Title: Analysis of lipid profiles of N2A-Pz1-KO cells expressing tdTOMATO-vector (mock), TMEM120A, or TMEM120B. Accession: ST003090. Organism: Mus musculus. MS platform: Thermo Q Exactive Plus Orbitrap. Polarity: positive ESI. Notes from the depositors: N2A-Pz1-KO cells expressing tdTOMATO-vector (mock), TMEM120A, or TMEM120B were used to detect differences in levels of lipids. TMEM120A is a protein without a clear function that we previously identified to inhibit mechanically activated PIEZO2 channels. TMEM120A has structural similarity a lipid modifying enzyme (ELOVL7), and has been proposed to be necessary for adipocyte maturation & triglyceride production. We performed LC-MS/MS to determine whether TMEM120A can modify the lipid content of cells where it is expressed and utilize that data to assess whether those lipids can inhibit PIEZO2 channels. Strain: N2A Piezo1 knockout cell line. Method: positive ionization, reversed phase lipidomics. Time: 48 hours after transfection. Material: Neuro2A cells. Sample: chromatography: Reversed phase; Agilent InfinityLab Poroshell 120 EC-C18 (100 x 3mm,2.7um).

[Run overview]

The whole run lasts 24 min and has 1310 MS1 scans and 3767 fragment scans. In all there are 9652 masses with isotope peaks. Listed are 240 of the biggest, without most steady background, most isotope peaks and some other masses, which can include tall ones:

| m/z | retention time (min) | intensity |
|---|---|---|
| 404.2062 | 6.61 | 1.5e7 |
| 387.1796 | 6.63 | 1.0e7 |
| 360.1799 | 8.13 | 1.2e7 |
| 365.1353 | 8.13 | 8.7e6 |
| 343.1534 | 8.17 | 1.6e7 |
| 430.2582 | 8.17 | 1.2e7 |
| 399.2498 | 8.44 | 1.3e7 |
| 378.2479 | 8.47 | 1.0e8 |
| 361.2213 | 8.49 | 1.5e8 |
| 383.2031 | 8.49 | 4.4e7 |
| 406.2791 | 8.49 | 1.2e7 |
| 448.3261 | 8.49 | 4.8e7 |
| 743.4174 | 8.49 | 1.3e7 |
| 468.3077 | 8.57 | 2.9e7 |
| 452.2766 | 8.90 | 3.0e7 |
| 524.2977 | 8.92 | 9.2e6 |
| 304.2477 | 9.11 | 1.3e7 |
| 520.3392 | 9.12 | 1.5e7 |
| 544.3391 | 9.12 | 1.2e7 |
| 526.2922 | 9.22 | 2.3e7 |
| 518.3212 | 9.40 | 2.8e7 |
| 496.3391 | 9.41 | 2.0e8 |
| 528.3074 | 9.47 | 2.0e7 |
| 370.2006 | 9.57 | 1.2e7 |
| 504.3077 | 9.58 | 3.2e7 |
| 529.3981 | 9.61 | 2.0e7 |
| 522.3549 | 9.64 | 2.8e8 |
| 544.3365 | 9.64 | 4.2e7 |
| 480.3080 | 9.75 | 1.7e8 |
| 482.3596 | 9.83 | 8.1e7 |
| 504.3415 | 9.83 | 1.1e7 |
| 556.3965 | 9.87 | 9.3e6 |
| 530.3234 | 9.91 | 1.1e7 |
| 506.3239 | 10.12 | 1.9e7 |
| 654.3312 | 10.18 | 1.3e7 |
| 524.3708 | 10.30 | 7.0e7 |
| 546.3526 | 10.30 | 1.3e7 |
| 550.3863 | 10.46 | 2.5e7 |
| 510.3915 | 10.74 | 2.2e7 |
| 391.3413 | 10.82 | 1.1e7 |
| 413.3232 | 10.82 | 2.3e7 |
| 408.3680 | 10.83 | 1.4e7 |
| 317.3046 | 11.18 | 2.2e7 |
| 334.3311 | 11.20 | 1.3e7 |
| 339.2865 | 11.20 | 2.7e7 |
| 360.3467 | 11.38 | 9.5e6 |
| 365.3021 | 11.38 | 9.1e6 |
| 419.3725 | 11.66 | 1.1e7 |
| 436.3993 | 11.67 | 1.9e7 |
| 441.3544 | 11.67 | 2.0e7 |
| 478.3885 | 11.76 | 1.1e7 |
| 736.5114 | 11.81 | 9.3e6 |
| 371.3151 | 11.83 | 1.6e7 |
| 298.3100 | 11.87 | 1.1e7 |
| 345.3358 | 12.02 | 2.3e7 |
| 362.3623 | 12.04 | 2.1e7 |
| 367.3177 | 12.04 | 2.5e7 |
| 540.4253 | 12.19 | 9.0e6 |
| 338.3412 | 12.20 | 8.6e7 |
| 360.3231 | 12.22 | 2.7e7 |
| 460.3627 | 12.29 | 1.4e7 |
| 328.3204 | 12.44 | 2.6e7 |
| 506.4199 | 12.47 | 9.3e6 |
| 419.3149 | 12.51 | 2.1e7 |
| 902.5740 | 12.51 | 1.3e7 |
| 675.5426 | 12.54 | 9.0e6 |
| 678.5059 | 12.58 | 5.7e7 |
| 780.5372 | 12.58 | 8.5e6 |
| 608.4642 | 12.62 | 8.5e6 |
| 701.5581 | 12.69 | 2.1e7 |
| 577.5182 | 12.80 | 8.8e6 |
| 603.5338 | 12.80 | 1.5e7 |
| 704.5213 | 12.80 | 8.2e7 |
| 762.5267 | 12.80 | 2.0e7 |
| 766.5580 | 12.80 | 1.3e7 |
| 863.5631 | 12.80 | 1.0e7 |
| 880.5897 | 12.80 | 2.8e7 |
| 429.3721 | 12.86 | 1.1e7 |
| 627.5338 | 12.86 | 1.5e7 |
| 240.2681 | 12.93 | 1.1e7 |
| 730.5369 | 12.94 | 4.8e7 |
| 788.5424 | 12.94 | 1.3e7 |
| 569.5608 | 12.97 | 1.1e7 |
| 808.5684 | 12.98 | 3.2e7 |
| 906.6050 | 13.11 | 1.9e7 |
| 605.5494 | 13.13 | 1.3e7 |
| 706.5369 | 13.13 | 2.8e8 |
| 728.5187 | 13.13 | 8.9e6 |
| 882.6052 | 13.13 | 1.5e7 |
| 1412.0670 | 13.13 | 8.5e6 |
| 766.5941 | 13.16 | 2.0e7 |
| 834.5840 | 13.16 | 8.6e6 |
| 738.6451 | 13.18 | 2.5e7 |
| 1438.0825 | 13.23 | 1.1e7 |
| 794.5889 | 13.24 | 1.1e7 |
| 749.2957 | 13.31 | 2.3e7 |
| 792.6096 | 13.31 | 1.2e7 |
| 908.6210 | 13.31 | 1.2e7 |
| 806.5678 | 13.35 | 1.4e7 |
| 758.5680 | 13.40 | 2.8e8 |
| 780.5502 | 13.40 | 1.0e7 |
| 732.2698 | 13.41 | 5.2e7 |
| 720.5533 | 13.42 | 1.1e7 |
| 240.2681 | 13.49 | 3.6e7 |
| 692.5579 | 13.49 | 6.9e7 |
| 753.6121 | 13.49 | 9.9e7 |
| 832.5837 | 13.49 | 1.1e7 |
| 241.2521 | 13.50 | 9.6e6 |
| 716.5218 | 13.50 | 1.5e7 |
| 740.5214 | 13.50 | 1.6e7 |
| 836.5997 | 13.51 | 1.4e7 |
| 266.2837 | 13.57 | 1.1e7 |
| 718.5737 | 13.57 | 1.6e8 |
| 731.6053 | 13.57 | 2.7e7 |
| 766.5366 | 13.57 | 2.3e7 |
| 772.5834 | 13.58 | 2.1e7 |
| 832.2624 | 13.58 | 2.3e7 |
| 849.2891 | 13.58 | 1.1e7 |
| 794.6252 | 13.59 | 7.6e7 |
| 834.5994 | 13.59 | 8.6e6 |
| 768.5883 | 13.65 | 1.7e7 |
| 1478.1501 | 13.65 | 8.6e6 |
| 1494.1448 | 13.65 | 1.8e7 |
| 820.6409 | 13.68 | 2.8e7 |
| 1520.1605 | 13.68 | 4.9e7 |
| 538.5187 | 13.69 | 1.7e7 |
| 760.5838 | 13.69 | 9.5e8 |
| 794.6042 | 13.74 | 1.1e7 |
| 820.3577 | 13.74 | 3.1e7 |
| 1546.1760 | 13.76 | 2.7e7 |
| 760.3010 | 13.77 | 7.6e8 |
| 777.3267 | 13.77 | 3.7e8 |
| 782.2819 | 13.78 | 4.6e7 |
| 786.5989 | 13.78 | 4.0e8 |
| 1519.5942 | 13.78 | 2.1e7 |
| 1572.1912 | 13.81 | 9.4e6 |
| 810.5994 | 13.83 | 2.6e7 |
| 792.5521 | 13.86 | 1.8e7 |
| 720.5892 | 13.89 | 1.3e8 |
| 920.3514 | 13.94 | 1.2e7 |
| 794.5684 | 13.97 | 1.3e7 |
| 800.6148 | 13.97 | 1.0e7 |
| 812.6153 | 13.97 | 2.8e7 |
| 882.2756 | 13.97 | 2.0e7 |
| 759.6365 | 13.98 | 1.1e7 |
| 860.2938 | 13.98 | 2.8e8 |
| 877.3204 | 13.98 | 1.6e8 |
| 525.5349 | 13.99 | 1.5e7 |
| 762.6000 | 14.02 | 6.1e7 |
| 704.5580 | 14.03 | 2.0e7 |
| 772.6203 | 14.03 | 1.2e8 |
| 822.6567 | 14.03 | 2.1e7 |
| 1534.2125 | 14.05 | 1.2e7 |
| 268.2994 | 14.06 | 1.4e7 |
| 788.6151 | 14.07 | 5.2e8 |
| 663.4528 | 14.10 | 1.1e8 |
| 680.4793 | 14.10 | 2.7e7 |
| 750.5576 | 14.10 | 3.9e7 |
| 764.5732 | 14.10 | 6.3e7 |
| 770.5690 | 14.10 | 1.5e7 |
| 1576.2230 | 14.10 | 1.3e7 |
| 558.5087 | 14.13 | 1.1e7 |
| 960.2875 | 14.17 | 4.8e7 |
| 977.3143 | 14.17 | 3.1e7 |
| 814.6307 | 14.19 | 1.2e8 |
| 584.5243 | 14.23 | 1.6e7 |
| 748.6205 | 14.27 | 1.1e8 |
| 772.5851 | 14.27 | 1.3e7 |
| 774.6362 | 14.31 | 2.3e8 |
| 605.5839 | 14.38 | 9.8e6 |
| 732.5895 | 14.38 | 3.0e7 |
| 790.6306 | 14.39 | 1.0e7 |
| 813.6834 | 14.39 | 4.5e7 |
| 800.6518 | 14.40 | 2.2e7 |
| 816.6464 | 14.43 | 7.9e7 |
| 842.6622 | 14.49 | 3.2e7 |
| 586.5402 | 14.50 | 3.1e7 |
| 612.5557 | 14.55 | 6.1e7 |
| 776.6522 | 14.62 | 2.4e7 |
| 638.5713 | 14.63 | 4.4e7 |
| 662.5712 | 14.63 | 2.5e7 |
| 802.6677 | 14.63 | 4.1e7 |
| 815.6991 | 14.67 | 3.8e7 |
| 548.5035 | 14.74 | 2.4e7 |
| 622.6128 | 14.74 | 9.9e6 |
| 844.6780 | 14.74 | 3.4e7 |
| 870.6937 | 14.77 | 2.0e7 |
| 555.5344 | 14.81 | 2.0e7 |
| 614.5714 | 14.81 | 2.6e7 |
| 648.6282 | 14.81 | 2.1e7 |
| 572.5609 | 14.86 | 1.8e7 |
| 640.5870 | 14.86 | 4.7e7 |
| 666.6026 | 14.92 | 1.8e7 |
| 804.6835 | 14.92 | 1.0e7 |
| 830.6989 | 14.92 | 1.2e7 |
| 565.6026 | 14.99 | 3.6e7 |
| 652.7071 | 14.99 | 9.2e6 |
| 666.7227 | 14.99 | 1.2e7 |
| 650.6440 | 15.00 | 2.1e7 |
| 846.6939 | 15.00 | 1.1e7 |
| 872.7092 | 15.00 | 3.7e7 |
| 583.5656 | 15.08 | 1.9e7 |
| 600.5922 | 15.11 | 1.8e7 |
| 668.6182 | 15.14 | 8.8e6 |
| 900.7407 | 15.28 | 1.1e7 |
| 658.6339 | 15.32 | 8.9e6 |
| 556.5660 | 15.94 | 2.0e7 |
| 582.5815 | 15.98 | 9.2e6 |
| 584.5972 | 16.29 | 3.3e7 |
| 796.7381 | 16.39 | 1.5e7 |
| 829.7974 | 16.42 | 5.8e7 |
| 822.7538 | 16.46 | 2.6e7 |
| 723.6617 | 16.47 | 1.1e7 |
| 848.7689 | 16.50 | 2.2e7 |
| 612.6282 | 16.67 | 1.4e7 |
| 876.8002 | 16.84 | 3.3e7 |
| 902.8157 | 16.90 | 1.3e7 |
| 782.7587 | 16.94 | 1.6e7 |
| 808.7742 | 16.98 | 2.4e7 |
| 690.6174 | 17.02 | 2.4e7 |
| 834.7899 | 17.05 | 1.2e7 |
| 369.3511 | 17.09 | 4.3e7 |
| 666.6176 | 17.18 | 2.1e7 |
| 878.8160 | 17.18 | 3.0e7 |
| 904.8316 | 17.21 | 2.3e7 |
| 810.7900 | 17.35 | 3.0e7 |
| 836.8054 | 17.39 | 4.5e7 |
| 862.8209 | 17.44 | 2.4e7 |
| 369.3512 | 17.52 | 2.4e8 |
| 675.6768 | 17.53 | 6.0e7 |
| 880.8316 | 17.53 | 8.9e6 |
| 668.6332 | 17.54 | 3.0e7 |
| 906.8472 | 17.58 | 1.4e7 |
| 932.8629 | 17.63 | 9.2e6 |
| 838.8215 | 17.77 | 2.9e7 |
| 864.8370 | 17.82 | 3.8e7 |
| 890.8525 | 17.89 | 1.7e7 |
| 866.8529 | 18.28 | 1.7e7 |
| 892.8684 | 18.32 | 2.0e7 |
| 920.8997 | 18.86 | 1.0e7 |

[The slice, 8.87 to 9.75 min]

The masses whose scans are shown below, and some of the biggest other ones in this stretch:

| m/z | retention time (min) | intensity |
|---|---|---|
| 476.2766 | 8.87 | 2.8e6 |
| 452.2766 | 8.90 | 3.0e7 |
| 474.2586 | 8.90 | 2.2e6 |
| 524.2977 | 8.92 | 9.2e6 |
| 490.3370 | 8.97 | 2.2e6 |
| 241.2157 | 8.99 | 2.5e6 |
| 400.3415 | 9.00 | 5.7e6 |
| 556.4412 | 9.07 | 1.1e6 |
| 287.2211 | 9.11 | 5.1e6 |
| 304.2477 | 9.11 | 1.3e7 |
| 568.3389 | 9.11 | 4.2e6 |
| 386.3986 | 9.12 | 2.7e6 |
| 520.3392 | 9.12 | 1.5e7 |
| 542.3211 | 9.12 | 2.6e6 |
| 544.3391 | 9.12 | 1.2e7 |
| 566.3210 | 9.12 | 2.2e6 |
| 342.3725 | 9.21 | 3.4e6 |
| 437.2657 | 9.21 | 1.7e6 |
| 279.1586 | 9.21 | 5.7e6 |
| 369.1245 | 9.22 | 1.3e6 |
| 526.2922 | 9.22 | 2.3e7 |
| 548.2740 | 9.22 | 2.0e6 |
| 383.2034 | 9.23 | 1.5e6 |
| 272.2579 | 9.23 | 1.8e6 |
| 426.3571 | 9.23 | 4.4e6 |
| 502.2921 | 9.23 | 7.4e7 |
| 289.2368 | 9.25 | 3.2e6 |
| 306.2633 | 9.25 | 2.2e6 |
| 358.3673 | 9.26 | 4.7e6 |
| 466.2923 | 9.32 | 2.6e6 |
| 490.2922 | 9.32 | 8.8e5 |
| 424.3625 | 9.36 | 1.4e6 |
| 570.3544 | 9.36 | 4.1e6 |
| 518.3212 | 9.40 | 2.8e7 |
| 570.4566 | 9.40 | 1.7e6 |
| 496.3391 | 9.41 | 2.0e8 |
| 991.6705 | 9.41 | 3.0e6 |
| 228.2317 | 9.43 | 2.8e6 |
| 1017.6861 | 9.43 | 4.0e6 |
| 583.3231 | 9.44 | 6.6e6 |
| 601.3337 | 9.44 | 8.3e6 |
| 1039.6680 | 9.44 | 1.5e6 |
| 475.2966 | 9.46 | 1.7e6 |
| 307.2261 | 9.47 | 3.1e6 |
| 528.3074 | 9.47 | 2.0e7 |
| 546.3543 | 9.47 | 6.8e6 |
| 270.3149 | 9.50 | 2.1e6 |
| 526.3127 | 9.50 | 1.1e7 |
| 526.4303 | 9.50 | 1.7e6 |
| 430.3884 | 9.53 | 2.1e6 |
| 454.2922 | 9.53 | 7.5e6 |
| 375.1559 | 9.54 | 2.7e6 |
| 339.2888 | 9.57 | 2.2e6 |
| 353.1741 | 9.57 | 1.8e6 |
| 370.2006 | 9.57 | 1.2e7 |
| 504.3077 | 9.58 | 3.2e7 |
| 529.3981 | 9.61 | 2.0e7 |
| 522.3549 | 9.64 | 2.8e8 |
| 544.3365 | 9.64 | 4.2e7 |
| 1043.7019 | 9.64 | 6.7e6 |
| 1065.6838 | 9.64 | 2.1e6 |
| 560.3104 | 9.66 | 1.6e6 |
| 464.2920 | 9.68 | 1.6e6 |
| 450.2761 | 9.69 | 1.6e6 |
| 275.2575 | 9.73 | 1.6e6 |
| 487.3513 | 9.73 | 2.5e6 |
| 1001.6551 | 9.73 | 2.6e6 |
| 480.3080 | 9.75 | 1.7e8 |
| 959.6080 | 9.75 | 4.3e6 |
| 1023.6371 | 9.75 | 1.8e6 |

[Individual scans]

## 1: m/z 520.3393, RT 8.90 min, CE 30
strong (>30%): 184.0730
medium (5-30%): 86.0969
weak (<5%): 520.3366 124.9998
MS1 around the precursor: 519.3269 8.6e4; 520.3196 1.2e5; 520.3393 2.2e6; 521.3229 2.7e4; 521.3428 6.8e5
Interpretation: Likely formula C26H50NO7P ([M+H]+, ion C26H51NO7P+).
Peak assignments: 520.3366 precursor; 184.0730 C5H15NO4P+; 86.0969 C5H12N+

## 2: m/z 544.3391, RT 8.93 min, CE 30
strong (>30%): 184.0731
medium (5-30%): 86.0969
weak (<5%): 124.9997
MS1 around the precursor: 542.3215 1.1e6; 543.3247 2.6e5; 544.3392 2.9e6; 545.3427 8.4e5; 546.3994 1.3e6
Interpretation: Tentatively the lipid LPC 20:4 (C28H50NO7P, [M+H]+).
Peak assignments: 184.0731 C5H15NO4P+; 86.0969 C5H12N+

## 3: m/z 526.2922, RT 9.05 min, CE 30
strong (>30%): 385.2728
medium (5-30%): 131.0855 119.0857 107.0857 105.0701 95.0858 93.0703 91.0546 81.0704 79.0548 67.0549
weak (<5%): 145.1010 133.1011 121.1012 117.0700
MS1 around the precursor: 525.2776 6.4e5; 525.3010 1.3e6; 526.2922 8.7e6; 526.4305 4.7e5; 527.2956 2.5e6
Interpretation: [M+H]+ of LPE 22:6, C27H44NO7P (rule-based lipid annotation).
Peak assignments: 133.1011 C10H13+; 131.0855 C10H11+; 119.0857 C9H11+; 107.0857 C8H11+; 105.0701 C8H9+; 95.0858 C7H11+; 93.0703 C7H9+; 91.0546 C7H7+; 81.0704 C6H9+; 79.0548 C6H7+; 67.0549 C5H7+

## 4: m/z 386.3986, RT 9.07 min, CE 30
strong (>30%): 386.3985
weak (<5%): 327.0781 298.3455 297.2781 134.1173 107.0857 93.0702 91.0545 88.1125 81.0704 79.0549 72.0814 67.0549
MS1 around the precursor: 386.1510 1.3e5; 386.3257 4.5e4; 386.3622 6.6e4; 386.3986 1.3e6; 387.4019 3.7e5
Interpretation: Best ion formula, uncertain: C24H52NO2+.
Peak assignments: 386.3985 precursor; 134.1173 C6H16NO2+; 107.0857 C8H11+; 93.0702 C7H9+; 88.1125 C5H14N+; 81.0704 C6H9+; 79.0549 C6H7+; 72.0814 C4H10N+; 67.0549 C5H7+
Structure candidates for C24H52NO2 [M]+, most likely first: 2-(2-hydroxyethoxy)ethyl-dimethyl-octadecylazanium, CCCCCCCCCCCCCCCCCC[N+](C)(C)CCOCCO 31%; something else 69%

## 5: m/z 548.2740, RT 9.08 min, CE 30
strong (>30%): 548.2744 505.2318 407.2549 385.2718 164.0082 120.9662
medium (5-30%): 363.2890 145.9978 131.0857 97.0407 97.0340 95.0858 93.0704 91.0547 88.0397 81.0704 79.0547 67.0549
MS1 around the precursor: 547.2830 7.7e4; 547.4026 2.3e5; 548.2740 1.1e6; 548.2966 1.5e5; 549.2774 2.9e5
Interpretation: Comes out with scan 3, and the two masses fit one molecule, C27H44NO7P, as [M+H]+ there and [M+Na]+ here. So this ion is probably C27H44NNaO7P+.

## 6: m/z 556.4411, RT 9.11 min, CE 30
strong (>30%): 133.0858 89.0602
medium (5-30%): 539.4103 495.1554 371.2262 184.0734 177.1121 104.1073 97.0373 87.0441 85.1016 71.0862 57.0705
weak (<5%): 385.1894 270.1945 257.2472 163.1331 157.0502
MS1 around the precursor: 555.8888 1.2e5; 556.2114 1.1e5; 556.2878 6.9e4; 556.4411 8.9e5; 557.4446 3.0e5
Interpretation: Tentatively Octaethylene glycol monododecyl ether, CCCCCCCCCCCCOCCOCCOCCOCCOCCOCCOCCOCCO or a related isomer (C28H58O9, [M+NH4]+).
Peak assignments: 177.1121 C8H17O4+; 157.0502 C7H9O4+; 133.0858 C6H13O3+; 89.0602 C4H9O2+; 87.0441 C4H7O2+; 85.1016 C6H13+; 71.0862 C5H11+; 57.0705 C4H9+

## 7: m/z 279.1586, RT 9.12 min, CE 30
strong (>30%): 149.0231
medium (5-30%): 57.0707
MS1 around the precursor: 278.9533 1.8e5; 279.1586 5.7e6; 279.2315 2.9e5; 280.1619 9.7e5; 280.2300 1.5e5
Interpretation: Likely formula C16H22O4 ([M+H]+, ion C16H23O4+). Likely class: Benzene and substituted derivatives.
Peak assignments: 149.0231 C8H5O3+; 57.0707 C4H9+

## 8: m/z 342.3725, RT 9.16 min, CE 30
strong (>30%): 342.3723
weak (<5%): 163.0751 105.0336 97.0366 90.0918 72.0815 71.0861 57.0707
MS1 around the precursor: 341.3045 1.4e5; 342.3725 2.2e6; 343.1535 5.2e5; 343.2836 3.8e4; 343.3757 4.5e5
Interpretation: Tentatively 2-hydroxyethyl-dimethyl-octadecylazanium, CCCCCCCCCCCCCCCCCC[N+](C)(C)CCO or a related isomer (C22H48NO, [M]+).
Peak assignments: 342.3723 precursor; 90.0918 C4H12NO+; 72.0815 C4H10N+; 71.0861 C5H11+; 57.0707 C4H9+

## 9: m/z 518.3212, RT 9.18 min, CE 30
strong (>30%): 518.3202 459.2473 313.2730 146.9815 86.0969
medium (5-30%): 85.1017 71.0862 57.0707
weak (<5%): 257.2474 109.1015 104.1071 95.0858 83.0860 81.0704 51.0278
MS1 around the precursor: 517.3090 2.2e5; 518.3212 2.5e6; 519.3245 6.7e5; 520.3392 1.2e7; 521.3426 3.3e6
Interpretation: Probably LPC 16:0, C24H50NO7P, as [M+Na]+.

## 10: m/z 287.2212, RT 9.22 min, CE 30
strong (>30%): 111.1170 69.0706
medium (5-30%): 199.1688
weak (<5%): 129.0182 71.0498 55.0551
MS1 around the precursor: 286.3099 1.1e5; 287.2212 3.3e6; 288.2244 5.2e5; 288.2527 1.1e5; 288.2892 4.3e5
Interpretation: C16H30O4, seen as [M+H]+; assigned to 2,2,4-Trimethyl-1,3-pentadienol diisobutyrate, CC(C)C(=O)OCC(C)(C)C(OC(=O)C(C)C)C(C)C.
Peak assignments: 199.1688 C12H23O2+; 111.1170 C8H15+; 69.0706 C5H9+
Structure candidates for C16H30O4 [M+H]+, most likely first: 2,2,4-Trimethyl-1,3-pentadienol diisobutyrate, CC(C)C(=O)OCC(C)(C)C(OC(=O)C(C)C)C(C)C 93%; something else 7%

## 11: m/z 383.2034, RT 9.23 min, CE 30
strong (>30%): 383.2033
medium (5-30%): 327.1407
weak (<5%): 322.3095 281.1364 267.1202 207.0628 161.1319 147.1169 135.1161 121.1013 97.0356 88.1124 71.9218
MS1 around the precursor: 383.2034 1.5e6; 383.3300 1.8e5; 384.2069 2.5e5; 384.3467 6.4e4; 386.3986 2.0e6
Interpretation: Ion formula C18H32NaO7+; adduct and structure open.

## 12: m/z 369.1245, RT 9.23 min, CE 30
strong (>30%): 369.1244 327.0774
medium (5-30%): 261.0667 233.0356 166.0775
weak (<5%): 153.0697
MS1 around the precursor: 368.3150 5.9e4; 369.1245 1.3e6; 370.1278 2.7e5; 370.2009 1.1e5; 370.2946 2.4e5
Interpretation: Likely formula C21H21O4P ([M+H]+, ion C21H22O4P+).

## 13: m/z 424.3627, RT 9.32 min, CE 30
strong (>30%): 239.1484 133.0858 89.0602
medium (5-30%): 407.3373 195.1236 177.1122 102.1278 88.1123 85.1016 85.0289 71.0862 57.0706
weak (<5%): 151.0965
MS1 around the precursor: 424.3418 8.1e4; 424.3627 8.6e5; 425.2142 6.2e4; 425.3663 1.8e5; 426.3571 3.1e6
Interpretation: [M+NH4]+ of C22H46O6; probably Laureth-5, CCCCCCCCCCCCOCCOCCOCCOCCOCCO or a near isomer.
Peak assignments: 407.3373 C22H47O6+; 195.1236 C8H19O5+; 151.0965 C6H15O4+; 85.1016 C6H13+; 85.0289 C4H5O2+; 71.0862 C5H11+; 57.0706 C4H9+
Structure candidates for C22H46O6 [M+NH4]+, most likely first: Laureth-5, CCCCCCCCCCCCOCCOCCOCCOCCOCCO 48%; CCCCCCCCCCC(C)OCCOCCOCCOCCOCCO 17%; CCCCCCCCCC(CC)OCCOCCOCCOCCOCCO 9%; CCCCCCCC(CCCC)OCCOCCOCCOCCOCCO 4%; something else 22%

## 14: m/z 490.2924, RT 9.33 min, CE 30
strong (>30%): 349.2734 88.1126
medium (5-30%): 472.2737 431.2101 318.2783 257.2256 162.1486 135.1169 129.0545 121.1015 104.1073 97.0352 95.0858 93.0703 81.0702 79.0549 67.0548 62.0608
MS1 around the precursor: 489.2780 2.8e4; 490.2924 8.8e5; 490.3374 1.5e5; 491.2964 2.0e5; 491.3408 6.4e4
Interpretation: Level 3: LPE 19:3 | C24H44NO7P | [M+H]+.
Peak assignments: 162.1486 C8H20NO2+; 135.1169 C10H15+; 129.0545 C6H9O3+; 121.1015 C9H13+; 95.0858 C7H11+; 93.0703 C7H9+; 88.1126 C5H14N+; 81.0702 C6H9+; 79.0549 C6H7+; 67.0548 C5H7+; 62.0608 C2H8NO+

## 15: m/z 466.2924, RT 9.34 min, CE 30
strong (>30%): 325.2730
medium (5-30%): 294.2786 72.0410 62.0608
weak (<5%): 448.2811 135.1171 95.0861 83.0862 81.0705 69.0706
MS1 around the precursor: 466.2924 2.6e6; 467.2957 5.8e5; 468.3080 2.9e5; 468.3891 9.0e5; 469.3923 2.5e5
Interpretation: Level 3: LPE 17:1 | C22H44NO7P | [M+H]+.
Peak assignments: 95.0861 C7H11+; 83.0862 C6H11+; 81.0705 C6H9+; 69.0706 C5H9+; 62.0608 C2H8NO+

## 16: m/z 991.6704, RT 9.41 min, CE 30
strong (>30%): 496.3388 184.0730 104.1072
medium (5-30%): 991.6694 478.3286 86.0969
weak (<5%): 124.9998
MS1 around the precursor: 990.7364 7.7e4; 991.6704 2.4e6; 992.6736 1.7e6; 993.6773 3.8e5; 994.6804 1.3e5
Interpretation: This mass peaks at the same time as that of scan 9, and together they fit one molecule, C24H50NO7P, as [M+Na]+ there and [2M+H]+ here. So this ion is probably C48H101N2O14P2+.
Peak assignments: 991.6694 precursor; 184.0730 C5H15NO4P+; 124.9998 C2H6O4P+; 104.1072 C5H14NO+; 86.0969 C5H12N+

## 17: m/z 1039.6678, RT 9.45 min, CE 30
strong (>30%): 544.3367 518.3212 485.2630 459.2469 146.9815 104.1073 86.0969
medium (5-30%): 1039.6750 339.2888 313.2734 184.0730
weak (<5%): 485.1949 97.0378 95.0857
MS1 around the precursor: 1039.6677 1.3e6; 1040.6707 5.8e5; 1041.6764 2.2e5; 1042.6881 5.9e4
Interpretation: Tentatively the lipid LPC 18:2 (C26H50NO7P, [2M+H]+). Another ion of the same compound would help confirm this.
Peak assignments: 1039.6750 precursor; 485.1949 C23H34O9P+; 184.0730 C5H15NO4P+; 104.1073 C5H14NO+; 86.0969 C5H12N+

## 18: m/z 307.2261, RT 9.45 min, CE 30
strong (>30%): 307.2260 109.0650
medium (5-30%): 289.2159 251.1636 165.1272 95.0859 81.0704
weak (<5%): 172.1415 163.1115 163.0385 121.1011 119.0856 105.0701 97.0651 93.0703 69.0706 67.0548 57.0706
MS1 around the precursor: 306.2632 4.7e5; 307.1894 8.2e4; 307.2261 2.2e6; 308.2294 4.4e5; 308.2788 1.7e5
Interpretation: Ion formula C19H31O3+; adduct and structure open.
Peak assignments: 307.2260 precursor; 165.1272 C11H17O+; 163.1115 C11H15O+; 121.1011 C9H13+; 119.0856 C9H11+; 109.0650 C7H9O+; 105.0701 C8H9+; 97.0651 C6H9O+; 95.0859 C7H11+; 93.0703 C7H9+; 81.0704 C6H9+; 69.0706 C5H9+; 67.0548 C5H7+; 57.0706 C4H9+
Structure candidates for C19H30O3 [M+H]+, most likely first: 9-(3-methyl-5-pentylfuran-2-yl)non-8-enoic acid, CCCCCc1cc(C)c(C=CCCCCCCC(=O)O)o1 17%; something else 83%

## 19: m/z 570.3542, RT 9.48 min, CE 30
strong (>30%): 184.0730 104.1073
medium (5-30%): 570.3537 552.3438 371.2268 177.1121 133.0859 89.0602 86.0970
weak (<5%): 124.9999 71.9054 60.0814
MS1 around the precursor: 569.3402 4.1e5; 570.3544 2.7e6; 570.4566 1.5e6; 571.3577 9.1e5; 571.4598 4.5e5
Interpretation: Lipid: LPC 22:5 (C30H52NO7P, [M+H]+).
Peak assignments: 570.3537 precursor; 184.0730 C5H15NO4P+; 124.9999 C2H6O4P+; 104.1073 C5H14NO+; 86.0970 C5H12N+

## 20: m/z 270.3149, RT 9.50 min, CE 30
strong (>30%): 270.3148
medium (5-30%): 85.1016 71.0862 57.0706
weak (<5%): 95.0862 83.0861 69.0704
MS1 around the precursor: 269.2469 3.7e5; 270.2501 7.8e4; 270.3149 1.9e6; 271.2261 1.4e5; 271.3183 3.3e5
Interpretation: Ion formula C18H40N+; adduct and structure open. Likely class: Organonitrogen compounds.
Peak assignments: 270.3148 precursor; 85.1016 C6H13+; 71.0862 C5H11+; 57.0706 C4H9+

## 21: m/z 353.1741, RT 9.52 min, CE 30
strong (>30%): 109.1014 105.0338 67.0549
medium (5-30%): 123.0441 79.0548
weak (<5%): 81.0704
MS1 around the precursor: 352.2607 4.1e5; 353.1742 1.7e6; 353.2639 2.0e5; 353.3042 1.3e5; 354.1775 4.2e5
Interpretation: Likely formula C22H24O4 ([M+H]+, ion C22H25O4+).
Peak assignments: 123.0441 C7H7O2+; 109.1014 C8H13+; 105.0338 C7H5O+; 79.0548 C6H7+; 67.0549 C5H7+
Structure candidates for C22H24O4 [M+H]+, most likely first: [4-(benzoyloxymethyl)cyclohexyl]methyl benzoate, O=C(OCC1CCC(COC(=O)c2ccccc2)CC1)c1ccccc1 21%; O=C(OCC1CCCCC1COC(=O)c1ccccc1)c1ccccc1 (in silico) 5%; [3-(benzoyloxymethyl)cyclohexyl]methyl benzoate, O=C(OCC1CCCC(COC(=O)c2ccccc2)C1)c1ccccc1 4%; something else 70%

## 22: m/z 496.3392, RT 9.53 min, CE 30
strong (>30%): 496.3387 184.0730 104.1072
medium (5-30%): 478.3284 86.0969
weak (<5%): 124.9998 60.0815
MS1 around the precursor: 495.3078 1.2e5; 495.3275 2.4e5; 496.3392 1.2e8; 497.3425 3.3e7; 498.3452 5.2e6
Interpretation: This mass peaks at the same time as that of scan 9, and together they fit one molecule, C24H50NO7P, as [M+Na]+ there and [M+H]+ here. lysophosphatidylcholine; LPC 16:0; C24H50NO7P; [M+H]+. The spectrum gives chain length, not branching or attachment site.
Peak assignments: 496.3387 precursor; 184.0730 C5H15NO4P+; 124.9998 C2H6O4P+; 104.1072 C5H14NO+; 86.0969 C5H12N+; 60.0815 C3H10N+

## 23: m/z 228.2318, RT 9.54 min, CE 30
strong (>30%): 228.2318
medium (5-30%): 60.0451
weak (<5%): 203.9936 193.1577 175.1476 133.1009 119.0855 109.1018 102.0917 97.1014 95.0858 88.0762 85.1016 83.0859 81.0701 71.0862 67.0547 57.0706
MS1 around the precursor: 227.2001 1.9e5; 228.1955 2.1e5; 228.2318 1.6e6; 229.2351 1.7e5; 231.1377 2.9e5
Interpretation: Ion formula C14H30NO+; adduct and structure open.
Peak assignments: 228.2318 precursor; 109.1018 C8H13+; 102.0917 C5H12NO+; 97.1014 C7H13+; 95.0858 C7H11+; 88.0762 C4H10NO+; 85.1016 C6H13+; 83.0859 C6H11+; 81.0701 C6H9+; 71.0862 C5H11+; 67.0547 C5H7+; 60.0451 C2H6NO+; 57.0706 C4H9+
Structure candidates for C14H29NO [M+H]+, most likely first: N-dodecylacetamide, CCCCCCCCCCCCNC(C)=O 13%; something else 87%

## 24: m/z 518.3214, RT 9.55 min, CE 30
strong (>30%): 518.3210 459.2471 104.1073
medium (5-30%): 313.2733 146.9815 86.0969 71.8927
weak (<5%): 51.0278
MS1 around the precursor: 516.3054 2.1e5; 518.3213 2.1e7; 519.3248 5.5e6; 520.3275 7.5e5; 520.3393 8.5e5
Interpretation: C24H50NO7P, seen as [M+Na]+: LPC 16:0.
Peak assignments: 518.3210 precursor; 146.9815 C2H5NaO4P+; 104.1073 C5H14NO+; 86.0969 C5H12N+

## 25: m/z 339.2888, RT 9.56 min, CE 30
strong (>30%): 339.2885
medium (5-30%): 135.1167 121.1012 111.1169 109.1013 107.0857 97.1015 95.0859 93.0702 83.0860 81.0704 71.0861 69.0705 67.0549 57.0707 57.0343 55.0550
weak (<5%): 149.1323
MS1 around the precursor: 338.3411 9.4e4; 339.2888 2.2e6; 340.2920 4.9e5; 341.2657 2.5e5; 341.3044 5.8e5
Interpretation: Ion formula C21H39O3+; adduct and structure open.
Peak assignments: 339.2885 precursor; 149.1323 C11H17+; 135.1167 C10H15+; 121.1012 C9H13+; 111.1169 C8H15+; 109.1013 C8H13+; 107.0857 C8H11+; 97.1015 C7H13+; 95.0859 C7H11+; 93.0702 C7H9+; 83.0860 C6H11+; 81.0704 C6H9+; 71.0861 C5H11+; 69.0705 C5H9+; 67.0549 C5H7+; 57.0707 C4H9+; 57.0343 C3H5O+; 55.0550 C4H7+

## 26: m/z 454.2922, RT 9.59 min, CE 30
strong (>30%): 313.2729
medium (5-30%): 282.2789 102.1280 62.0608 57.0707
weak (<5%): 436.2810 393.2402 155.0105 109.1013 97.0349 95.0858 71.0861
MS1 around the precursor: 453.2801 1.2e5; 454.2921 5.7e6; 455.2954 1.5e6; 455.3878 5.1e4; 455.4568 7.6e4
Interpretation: LPE 16:0, C21H44NO7P, [M+H]+; lysophosphatidylethanolamine by its class-specific fragments.
Peak assignments: 393.2402 C19H38O6P+; 155.0105 C3H8O5P+; 102.1280 C6H16N+; 71.0861 C5H11+; 62.0608 C2H8NO+; 57.0707 C4H9+

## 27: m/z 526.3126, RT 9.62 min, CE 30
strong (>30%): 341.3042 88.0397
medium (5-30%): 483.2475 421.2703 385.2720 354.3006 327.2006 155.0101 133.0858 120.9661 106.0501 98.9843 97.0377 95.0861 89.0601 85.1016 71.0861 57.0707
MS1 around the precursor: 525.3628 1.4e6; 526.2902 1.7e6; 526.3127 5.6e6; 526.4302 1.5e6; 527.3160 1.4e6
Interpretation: Ion formula C24H49NO9P+; adduct and structure open. Likely class: Glycerophospholipids. This scan alone may not settle the call.
Peak assignments: 385.2720 C18H42O6P+; 354.3006 C21H40NO3+; 155.0101 C3H8O5P+; 133.0858 C6H13O3+; 106.0501 C3H8NO3+; 98.9843 H4O4P+; 95.0861 C7H11+; 89.0601 C4H9O2+; 88.0397 C3H6NO2+; 85.1016 C6H13+; 71.0861 C5H11+; 57.0707 C4H9+

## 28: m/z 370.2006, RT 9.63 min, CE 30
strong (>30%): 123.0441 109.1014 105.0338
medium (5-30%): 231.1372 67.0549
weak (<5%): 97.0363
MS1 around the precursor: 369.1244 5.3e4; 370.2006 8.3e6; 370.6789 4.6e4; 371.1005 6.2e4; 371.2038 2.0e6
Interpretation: Appears at about the same time as scan 21, and the two masses fit one molecule, C22H24O4, as [M+H]+ there and [M+NH4]+ here. So this ion is probably C22H28NO4+.
Peak assignments: 123.0441 C7H7O2+; 109.1014 C8H13+; 105.0338 C7H5O+; 67.0549 C5H7+

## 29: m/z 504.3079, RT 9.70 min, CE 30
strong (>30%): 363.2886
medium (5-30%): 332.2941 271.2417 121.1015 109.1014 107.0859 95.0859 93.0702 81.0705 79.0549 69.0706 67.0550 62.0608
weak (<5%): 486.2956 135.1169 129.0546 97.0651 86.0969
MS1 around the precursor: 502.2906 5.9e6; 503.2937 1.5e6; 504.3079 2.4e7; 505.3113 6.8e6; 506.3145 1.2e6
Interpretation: Fragments are those of a lysophosphatidylethanolamine. Mass fits LPE 20:3, C25H46NO7P, as [M+H]+.
Peak assignments: 135.1169 C10H15+; 129.0546 C6H9O3+; 121.1015 C9H13+; 109.1014 C8H13+; 107.0859 C8H11+; 97.0651 C6H9O+; 95.0859 C7H11+; 93.0702 C7H9+; 81.0705 C6H9+; 79.0549 C6H7+; 69.0706 C5H9+; 67.0550 C5H7+; 62.0608 C2H8NO+

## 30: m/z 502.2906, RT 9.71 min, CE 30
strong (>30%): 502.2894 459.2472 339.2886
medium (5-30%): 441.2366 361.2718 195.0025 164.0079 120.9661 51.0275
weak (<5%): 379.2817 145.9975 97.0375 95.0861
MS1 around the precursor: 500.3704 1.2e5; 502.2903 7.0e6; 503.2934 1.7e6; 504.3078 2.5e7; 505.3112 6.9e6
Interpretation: C23H46NO7P, seen as [M+Na]+: LPE 18:1.
Peak assignments: 502.2894 precursor; 361.2718 C21H38NaO3+; 339.2886 C19H40NaO3+; 195.0025 C3H9NaO6P+; 164.0079 C2H8NNaO4P+; 145.9975 C2H6NNaO3P+

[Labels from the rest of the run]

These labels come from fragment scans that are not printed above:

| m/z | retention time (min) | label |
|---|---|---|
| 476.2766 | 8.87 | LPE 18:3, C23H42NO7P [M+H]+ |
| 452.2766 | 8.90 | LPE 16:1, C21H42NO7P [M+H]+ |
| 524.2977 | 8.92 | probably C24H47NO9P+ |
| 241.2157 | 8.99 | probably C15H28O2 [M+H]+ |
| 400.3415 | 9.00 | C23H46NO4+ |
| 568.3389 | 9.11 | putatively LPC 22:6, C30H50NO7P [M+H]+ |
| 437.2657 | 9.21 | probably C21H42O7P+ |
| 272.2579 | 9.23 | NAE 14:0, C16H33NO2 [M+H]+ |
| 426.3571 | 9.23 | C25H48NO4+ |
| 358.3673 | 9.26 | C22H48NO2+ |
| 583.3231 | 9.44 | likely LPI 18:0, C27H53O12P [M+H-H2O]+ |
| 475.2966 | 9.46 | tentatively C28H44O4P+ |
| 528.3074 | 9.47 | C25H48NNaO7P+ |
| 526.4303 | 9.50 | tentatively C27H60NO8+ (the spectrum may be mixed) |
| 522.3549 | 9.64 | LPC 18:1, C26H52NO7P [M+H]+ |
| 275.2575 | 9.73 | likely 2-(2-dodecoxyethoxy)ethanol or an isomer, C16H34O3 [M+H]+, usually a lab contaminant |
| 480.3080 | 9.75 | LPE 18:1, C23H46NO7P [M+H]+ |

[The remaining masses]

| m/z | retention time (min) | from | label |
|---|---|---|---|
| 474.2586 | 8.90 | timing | probably [M+Na]+ of the molecule that gives 452.2766 (LPE 16:1) |
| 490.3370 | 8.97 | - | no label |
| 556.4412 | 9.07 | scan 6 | tentatively Octaethylene glycol monododecyl ether or an isomer, C28H58O9 [M+NH4]+, usually a lab contaminant |
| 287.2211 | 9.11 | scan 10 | 2,2,4-Trimethyl-1,3-pentadienol diisobutyrate, C16H30O4 [M+H]+, usually a lab contaminant |
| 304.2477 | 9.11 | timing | probably [M+NH4]+ of the molecule that gives 287.2211 (C16H30O4), usually a lab contaminant |
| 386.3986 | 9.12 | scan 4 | tentatively C24H52NO2+ |
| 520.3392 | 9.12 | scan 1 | probably C26H50NO7P [M+H]+ |
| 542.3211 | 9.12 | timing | probably [M+Na]+ of the molecule that gives 520.3392 (C26H50NO7P) |
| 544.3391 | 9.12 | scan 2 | tentatively LPC 20:4, C28H50NO7P [M+H]+ |
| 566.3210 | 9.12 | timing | probably [M+Na]+ of the molecule that gives 544.3391 (tentatively LPC 20:4) |
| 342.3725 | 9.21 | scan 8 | tentatively 2-hydroxyethyl-dimethyl-octadecylazanium or an isomer, C22H48NO [M]+, usually a lab contaminant |
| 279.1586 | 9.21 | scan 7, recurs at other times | probably C16H22O4 [M+H]+ (perhaps background, or a peak's tail) |
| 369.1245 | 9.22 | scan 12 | probably C21H21O4P [M+H]+ |
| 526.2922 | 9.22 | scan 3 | LPE 22:6, C27H44NO7P [M+H]+ |
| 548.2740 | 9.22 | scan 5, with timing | probably [M+Na]+ of the molecule that gives 526.2922 (LPE 22:6) |
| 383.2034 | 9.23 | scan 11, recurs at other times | probably C18H32NaO7+ (perhaps background, or a peak's tail) |
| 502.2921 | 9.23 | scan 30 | putatively LPE 18:1, C23H46NO7P [M+Na]+ |
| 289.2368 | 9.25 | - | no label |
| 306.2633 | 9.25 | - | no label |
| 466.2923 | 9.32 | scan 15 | LPE 17:1, C22H44NO7P [M+H]+ |
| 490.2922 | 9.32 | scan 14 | LPE 19:3, C24H44NO7P [M+H]+ |
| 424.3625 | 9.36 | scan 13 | likely Laureth-5 or an isomer, C22H46O6 [M+NH4]+, usually a lab contaminant |
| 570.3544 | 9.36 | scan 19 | LPC 22:5, C30H52NO7P [M+H]+ |
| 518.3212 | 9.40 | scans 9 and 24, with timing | probably [M+Na]+ of the molecule that gives 496.3391 (LPC 16:0) |
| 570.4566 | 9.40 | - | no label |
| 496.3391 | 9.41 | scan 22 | LPC 16:0, C24H50NO7P [M+H]+ |
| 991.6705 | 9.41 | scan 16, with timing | probably [2M+H]+ of the molecule that gives 496.3391 (LPC 16:0) |
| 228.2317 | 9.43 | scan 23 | C14H30NO+ |
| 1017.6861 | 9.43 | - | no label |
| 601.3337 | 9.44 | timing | probably [M+H]+ of the molecule that gives 583.3231 (likely LPI 18:0) |
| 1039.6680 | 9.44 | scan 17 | tentatively LPC 18:2, C26H50NO7P [2M+H]+ |
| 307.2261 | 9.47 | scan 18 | C19H31O3+ |
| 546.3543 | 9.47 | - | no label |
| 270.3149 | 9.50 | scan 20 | C18H40N+ |
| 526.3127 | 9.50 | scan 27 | probably C24H49NO9P+ |
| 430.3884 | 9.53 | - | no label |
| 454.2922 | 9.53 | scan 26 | LPE 16:0, C21H44NO7P [M+H]+ |
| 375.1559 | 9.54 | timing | probably [M+Na]+ of the molecule that gives 353.1741 (C22H24O4) |
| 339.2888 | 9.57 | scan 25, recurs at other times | C21H39O3+ (perhaps background, or a peak's tail) |
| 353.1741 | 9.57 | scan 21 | probably C22H24O4 [M+H]+ |
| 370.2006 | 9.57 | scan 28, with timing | probably [M+NH4]+ of the molecule that gives 353.1741 (C22H24O4) |
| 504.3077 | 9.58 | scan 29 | LPE 20:3, C25H46NO7P [M+H]+ |
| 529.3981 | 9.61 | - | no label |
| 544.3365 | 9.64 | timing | probably [M+Na]+ of the molecule that gives 522.3549 (LPC 18:1) |
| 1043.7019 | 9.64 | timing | probably [2M+H]+ of the molecule that gives 522.3549 (LPC 18:1) |
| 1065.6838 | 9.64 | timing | probably [2M+Na]+ of the molecule that gives 522.3549 (LPC 18:1) |
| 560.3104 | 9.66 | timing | probably [M+K]+ of the molecule that gives 522.3549 (LPC 18:1) |
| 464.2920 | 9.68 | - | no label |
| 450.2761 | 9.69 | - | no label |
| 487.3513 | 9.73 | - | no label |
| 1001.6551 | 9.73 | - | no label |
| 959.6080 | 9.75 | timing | probably [2M+H]+ of the molecule that gives 480.3080 (LPE 18:1) |
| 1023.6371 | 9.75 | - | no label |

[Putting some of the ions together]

- At 8.90 min, 2 masses probably come from one molecule, LPE 16:1 (C21H42NO7P): 452.2766 [M+H]+ and 474.2586 [M+Na]+.
- At 9.11 min, 2 masses probably come from one molecule, 2,2,4-Trimethyl-1,3-pentadienol diisobutyrate (C16H30O4), usually a lab contaminant: 287.2211 [M+H]+ and 304.2477 [M+NH4]+.
- At 9.12 min, 2 masses probably come from one molecule, tentatively LPC 20:4 (C28H50NO7P): 544.3391 [M+H]+ and 566.3210 [M+Na]+.
- At 9.12 min, 2 masses probably come from one molecule, C26H50NO7P: 520.3392 [M+H]+ and 542.3211 [M+Na]+.
- At 9.22 min, 2 masses probably come from one molecule, LPE 22:6 (C27H44NO7P): 526.2922 [M+H]+ and 548.2740 [M+Na]+.
- At 9.41 min, 3 masses probably come from one molecule, LPC 16:0 (C24H50NO7P): 496.3391 [M+H]+, 518.3212 [M+Na]+ and 991.6705 [2M+H]+.
- At 9.44 min, 2 masses probably come from one molecule, likely LPI 18:0 (C27H53O12P): 583.3231 [M+H-H2O]+ and 601.3337 [M+H]+.
- At 9.57 min, 3 masses probably come from one molecule, C22H24O4: 353.1741 [M+H]+, 375.1559 [M+Na]+ and 370.2006 [M+NH4]+.
- At 9.64 min, 5 masses probably come from one molecule, LPC 18:1 (C26H52NO7P): 522.3549 [M+H]+, 544.3365 [M+Na]+, 560.3104 [M+K]+, 1043.7019 [2M+H]+ and 1065.6838 [2M+Na]+.
- At 9.75 min, 2 masses probably come from one molecule, LPE 18:1 (C23H46NO7P): 480.3080 [M+H]+ and 959.6080 [2M+H]+.